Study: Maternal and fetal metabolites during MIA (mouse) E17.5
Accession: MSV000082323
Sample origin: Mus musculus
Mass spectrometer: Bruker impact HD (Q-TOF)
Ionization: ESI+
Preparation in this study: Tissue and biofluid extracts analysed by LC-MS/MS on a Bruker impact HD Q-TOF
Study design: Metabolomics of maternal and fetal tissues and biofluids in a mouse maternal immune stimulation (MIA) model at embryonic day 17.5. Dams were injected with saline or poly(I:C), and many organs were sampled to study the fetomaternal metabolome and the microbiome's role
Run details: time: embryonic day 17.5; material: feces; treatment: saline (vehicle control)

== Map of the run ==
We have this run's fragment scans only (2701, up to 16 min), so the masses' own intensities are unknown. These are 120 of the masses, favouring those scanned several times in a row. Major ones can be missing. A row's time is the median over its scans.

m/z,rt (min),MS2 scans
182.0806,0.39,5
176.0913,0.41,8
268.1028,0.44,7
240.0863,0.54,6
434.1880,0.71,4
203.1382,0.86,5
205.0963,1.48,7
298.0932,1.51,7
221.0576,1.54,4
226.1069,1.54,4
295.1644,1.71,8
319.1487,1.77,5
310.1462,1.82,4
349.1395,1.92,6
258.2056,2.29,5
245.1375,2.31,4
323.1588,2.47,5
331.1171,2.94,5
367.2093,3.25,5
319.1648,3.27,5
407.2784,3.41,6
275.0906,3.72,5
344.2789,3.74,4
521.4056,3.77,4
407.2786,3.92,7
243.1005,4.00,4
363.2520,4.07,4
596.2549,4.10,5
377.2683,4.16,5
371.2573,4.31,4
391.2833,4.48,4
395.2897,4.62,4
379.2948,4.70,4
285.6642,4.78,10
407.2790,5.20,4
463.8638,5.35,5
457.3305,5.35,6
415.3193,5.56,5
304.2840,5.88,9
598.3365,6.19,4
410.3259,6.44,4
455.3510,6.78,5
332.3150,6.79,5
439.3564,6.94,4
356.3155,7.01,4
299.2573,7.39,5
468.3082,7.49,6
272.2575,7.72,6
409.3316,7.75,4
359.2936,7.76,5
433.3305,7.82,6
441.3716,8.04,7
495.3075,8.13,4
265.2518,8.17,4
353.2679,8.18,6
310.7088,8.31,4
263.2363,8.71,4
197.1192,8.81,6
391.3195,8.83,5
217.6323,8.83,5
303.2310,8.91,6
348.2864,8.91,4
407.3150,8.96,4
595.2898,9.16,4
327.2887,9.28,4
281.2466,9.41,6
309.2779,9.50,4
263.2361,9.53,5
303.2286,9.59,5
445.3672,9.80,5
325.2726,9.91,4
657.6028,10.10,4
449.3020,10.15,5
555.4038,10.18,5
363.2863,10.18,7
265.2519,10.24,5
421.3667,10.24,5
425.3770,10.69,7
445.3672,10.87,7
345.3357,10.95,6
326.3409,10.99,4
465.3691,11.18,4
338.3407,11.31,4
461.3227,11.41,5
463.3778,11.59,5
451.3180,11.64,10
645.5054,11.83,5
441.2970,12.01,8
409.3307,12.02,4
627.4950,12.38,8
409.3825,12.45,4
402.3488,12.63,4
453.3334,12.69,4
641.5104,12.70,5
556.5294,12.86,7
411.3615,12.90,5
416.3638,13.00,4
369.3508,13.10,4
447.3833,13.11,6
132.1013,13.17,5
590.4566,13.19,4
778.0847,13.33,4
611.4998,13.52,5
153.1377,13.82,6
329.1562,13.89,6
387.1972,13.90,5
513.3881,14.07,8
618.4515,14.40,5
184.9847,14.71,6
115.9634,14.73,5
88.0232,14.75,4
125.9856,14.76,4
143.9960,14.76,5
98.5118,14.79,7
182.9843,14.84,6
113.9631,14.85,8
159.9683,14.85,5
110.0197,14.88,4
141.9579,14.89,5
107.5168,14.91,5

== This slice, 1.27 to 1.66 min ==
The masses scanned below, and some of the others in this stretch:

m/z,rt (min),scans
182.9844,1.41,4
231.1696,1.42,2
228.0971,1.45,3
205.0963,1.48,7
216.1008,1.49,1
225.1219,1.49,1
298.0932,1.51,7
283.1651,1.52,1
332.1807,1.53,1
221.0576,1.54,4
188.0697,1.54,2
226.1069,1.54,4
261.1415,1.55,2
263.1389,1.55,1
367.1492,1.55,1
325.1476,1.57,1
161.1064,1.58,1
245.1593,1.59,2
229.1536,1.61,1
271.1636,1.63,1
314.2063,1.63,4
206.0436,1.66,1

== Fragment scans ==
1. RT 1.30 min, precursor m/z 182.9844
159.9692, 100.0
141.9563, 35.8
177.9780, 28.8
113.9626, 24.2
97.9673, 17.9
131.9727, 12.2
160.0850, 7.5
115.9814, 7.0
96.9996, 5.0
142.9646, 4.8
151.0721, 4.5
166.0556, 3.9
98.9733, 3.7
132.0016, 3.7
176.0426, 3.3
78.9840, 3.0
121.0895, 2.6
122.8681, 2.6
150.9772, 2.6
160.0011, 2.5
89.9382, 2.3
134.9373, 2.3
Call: Likely inorganic or metal-containing ion.

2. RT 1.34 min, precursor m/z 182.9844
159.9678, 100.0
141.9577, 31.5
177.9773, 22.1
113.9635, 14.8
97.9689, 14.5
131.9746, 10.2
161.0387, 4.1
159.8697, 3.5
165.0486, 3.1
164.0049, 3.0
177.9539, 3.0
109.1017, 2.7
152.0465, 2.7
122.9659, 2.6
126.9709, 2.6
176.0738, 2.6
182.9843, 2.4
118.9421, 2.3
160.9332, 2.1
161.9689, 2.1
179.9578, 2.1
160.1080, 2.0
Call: Likely inorganic or metal-containing ion.

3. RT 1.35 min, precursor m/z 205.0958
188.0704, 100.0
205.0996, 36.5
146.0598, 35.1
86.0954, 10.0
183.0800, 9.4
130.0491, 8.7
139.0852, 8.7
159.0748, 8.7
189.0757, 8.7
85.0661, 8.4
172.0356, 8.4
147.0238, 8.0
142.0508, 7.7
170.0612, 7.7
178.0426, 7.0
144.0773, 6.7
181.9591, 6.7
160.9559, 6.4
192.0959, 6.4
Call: Ion C11H13N2O2+, likely [M+H]+ of C11H12N2O2; structure open.
Possible structures for C11H12N2O2 [M+H]+ (probability): 2-(1H-indol-3-ylmethylamino)acetic acid, O=C(O)CNCc1c[nH]c2ccccc12 (0.27) | Tryptophan, NC(Cc1c[nH]c2ccccc12)C(=O)O (0.12) | something else (0.61)
Peak formulas, by exact mass: m/z 139.0852 C7H11N2O+ | m/z 146.0598 C9H8NO+ | m/z 188.0704 C11H10NO2+

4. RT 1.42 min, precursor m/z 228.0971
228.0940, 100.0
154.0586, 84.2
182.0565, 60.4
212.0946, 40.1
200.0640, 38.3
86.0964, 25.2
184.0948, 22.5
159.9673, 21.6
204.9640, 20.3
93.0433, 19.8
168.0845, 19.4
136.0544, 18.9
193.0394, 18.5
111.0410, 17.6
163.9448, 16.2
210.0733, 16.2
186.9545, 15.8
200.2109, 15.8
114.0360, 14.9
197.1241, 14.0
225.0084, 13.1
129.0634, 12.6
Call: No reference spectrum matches. Formula: undetermined. Fragments with one fitting formula: 86.0964 C5H12N+. Possible markers: 86.0964 (leucine or isoleucine immonium).

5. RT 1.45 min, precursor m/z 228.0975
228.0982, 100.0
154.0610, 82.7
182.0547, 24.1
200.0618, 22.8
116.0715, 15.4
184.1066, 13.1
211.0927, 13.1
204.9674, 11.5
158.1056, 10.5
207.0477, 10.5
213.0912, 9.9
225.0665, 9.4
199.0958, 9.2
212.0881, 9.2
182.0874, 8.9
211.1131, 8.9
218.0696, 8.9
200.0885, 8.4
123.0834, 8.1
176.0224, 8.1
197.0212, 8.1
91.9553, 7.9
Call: Ion formula probably C9H14N3O4+.

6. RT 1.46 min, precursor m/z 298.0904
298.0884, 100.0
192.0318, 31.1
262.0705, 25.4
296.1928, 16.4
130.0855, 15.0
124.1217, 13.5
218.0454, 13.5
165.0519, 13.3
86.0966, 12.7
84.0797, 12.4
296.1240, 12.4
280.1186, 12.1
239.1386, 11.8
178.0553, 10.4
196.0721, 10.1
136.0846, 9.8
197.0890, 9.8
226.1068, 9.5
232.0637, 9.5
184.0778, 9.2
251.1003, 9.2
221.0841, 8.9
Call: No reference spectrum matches. Formula: undetermined. Fragments with one fitting formula: 86.0966 C5H12N+, 84.0797 C5H10N+. Possible markers: 86.0966 (leucine or isoleucine immonium), 84.0797 (lysine or pipecolate immonium).

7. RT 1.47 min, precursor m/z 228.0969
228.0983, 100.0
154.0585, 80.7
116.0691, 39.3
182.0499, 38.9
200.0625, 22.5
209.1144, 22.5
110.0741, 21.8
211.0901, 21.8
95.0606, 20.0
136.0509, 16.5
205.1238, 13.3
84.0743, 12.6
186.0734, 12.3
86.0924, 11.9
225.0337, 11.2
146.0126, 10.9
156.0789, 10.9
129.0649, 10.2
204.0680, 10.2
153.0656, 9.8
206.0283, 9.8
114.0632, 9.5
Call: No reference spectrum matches. Formula: undetermined. Mass differences fit C2H5NO2 to 153.0656. Fragments with one fitting formula: 129.0649 C5H9N2O2+, 116.0691 C5H10NO2+, 95.0606 C5H7N2+.

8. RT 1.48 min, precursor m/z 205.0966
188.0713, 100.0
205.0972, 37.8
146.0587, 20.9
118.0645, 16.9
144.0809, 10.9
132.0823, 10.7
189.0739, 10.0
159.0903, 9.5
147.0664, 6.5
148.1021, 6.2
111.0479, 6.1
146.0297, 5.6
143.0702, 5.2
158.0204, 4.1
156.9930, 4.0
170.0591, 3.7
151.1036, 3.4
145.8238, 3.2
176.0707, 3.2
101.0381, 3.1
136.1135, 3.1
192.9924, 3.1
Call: Ion formula C11H13N2O2+; adduct and structure open. This scan alone may not settle the call.

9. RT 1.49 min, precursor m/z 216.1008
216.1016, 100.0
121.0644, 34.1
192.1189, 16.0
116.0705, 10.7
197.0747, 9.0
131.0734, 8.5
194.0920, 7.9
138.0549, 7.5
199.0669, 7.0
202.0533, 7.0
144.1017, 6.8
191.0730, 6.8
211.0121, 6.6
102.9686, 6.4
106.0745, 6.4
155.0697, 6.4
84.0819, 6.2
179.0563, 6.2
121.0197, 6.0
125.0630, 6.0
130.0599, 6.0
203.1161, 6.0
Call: Ion formula probably C13H14NO2+.

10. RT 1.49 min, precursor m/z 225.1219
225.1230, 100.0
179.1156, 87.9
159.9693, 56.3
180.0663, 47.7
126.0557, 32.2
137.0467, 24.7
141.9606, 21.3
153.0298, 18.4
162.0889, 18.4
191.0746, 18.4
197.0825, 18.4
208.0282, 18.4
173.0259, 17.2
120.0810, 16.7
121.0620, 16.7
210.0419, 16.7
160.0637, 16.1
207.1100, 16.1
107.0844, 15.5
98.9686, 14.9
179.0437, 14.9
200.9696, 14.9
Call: Ion formula probably C11H17N2O3+. This scan alone may not settle the call.

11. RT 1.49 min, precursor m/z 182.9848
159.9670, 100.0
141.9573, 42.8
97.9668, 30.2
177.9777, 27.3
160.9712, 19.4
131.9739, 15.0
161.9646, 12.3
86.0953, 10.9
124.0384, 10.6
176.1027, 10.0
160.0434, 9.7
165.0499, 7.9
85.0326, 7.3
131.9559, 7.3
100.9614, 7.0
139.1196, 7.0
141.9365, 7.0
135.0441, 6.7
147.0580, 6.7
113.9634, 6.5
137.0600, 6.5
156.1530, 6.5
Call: Likely inorganic or metal-containing ion.

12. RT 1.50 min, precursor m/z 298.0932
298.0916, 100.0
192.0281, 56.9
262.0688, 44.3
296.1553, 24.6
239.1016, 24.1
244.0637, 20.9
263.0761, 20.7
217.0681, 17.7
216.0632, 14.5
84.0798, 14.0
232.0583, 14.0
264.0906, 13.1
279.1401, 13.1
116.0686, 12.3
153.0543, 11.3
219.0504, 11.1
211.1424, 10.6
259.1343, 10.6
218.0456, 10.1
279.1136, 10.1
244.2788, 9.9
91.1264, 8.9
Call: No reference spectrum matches. Formula: undetermined. Fragments with one fitting formula: 84.0798 C5H10N+. Possible markers: 84.0798 (lysine or pipecolate immonium).

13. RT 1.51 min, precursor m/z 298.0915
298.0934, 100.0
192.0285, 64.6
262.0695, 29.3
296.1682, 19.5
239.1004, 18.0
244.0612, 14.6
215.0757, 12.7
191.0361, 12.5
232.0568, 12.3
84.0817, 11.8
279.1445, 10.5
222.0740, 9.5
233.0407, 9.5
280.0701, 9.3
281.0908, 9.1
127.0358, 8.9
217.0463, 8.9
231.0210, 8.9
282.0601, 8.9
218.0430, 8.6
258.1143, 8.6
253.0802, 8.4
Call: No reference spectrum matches. Formula: undetermined. Mass differences fit 2 H2O to 262.0695.

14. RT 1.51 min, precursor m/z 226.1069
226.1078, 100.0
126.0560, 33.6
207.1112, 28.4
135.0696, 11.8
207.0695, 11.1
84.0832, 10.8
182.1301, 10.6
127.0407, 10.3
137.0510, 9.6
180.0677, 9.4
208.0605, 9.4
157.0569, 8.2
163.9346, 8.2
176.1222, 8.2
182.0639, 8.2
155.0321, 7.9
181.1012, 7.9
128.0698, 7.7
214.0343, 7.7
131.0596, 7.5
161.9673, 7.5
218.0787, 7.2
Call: Ion formula probably C11H16NO4+.

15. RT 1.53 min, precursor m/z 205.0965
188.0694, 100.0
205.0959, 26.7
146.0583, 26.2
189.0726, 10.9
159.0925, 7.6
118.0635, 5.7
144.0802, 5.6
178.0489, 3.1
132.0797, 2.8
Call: [M+H]+ of C11H12N2O2, probably Tryptophan, NC(Cc1c[nH]c2ccccc12)C(=O)O.
Possible structures for C11H12N2O2 [M+H]+ (probability): Tryptophan, NC(Cc1c[nH]c2ccccc12)C(=O)O (0.82) | something else (0.18)
Peak formulas, by exact mass: m/z 118.0635 C8H8N+ (piece *c1c[nH]c2ccccc12) | m/z 144.0802 C10H10N+ | m/z 146.0583 C9H8NO+ | m/z 188.0694 C11H10NO2+ | m/z 205.0959 precursor

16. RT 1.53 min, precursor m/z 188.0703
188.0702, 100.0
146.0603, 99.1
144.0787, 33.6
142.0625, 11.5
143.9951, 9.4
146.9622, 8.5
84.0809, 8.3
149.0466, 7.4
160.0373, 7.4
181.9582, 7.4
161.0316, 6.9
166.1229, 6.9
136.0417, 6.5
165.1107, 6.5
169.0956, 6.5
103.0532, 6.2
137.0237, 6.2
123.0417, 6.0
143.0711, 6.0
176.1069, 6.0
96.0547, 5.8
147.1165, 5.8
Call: Appears at about the same time as scan 15, and the two masses fit one molecule, C11H12N2O2, as [M+H]+ there and [M+H-NH3]+ here. The ion is then C11H10NO2+.
Peak formulas, by exact mass: m/z 103.0532 C8H7+ | m/z 146.0603 C9H8NO+ | m/z 188.0702 precursor

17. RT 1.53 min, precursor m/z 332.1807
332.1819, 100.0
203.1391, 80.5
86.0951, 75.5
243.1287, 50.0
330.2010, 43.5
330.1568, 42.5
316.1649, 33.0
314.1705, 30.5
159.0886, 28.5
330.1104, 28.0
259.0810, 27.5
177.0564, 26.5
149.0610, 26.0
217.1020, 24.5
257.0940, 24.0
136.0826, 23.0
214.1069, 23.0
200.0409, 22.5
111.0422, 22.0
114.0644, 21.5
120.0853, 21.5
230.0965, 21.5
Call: Ion formula probably C14H26N3O6+. This scan alone may not settle the call.

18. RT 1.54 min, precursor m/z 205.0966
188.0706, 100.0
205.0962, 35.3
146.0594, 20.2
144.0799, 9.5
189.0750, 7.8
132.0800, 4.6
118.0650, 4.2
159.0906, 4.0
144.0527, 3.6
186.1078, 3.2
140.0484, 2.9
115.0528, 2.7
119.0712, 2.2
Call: C11H12N2O2, [M+H]+: Tryptophan or an isomer (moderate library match). NC(Cc1c[nH]c2ccccc12)C(=O)O Could also be O=C(O)CNCc1c[nH]c2ccccc12.
Peak formulas, by exact mass: m/z 118.0650 C8H8N+ | m/z 132.0800 C9H10N+ | m/z 144.0799 C10H10N+ | m/z 146.0594 C9H8NO+ | m/z 159.0906 C10H11N2+ | m/z 188.0706 C11H10NO2+ | m/z 205.0962 precursor

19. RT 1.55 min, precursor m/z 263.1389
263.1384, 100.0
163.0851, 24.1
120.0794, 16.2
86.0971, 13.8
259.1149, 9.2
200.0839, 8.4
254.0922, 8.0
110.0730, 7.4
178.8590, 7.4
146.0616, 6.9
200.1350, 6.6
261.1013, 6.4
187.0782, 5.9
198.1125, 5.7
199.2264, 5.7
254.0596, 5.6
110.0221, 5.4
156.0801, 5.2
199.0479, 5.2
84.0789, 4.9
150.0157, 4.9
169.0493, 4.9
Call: Ion formula probably C14H19N2O3+.

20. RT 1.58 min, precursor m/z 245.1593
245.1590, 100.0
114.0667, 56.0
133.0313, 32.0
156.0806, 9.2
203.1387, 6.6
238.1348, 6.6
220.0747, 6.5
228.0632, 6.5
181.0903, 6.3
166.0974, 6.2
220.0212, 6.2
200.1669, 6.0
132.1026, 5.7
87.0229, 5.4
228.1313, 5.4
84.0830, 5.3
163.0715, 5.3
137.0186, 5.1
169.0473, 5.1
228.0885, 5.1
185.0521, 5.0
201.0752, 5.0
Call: Ion formula probably C10H21N4O3+. This scan alone may not settle the call.

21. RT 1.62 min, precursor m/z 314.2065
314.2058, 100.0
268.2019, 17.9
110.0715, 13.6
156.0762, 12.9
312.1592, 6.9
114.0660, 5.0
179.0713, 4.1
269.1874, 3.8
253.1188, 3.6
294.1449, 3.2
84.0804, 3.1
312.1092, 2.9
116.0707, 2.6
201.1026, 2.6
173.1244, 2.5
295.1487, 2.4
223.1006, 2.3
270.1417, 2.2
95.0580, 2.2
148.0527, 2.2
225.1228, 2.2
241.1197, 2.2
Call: Ion formula C15H28N3O4+; adduct and structure open.
Peak formulas, by exact mass: m/z 84.0804 C5H10N+ | m/z 110.0715 C5H8N3+ | m/z 114.0660 C4H8N3O+ | m/z 116.0707 C5H10NO2+ | m/z 156.0762 C6H10N3O2+ | m/z 201.1026 C12H13N2O+ | m/z 225.1228 C11H17N2O3+ | m/z 268.2019 C14H26N3O2+ | m/z 270.1417 C12H20N3O4+ | m/z 314.2058 precursor

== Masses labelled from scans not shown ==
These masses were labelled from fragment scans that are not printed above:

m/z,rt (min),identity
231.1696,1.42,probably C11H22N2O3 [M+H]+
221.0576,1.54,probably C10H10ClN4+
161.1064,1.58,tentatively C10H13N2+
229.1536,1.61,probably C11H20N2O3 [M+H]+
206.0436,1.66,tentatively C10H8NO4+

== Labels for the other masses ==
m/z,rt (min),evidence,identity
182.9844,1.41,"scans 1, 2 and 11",probably an inorganic or metal-containing ion
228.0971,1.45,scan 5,tentatively C9H14N3O4+
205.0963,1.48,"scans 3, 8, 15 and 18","likely Tryptophan, C11H12N2O2 [M+H]+"
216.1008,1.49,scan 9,tentatively C13H14NO2+
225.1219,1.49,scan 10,tentatively C11H17N2O3+
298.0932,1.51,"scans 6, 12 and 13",unknown
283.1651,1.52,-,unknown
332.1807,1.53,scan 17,tentatively C14H26N3O6+
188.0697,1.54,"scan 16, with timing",probably [M+H-NH3]+ of the molecule that gives 205.0963 (likely Tryptophan)
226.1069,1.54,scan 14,tentatively C11H16NO4+
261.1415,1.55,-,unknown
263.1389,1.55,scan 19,tentatively C14H19N2O3+
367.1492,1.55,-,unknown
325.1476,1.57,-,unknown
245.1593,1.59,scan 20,tentatively C10H21N4O3+
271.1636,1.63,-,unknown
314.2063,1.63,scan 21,C15H28N3O4+

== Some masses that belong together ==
- At 1.48 min, 2 masses probably come from one molecule, likely Tryptophan (C11H12N2O2): 205.0963 [M+H]+ and 188.0697 [M+H-NH3]+.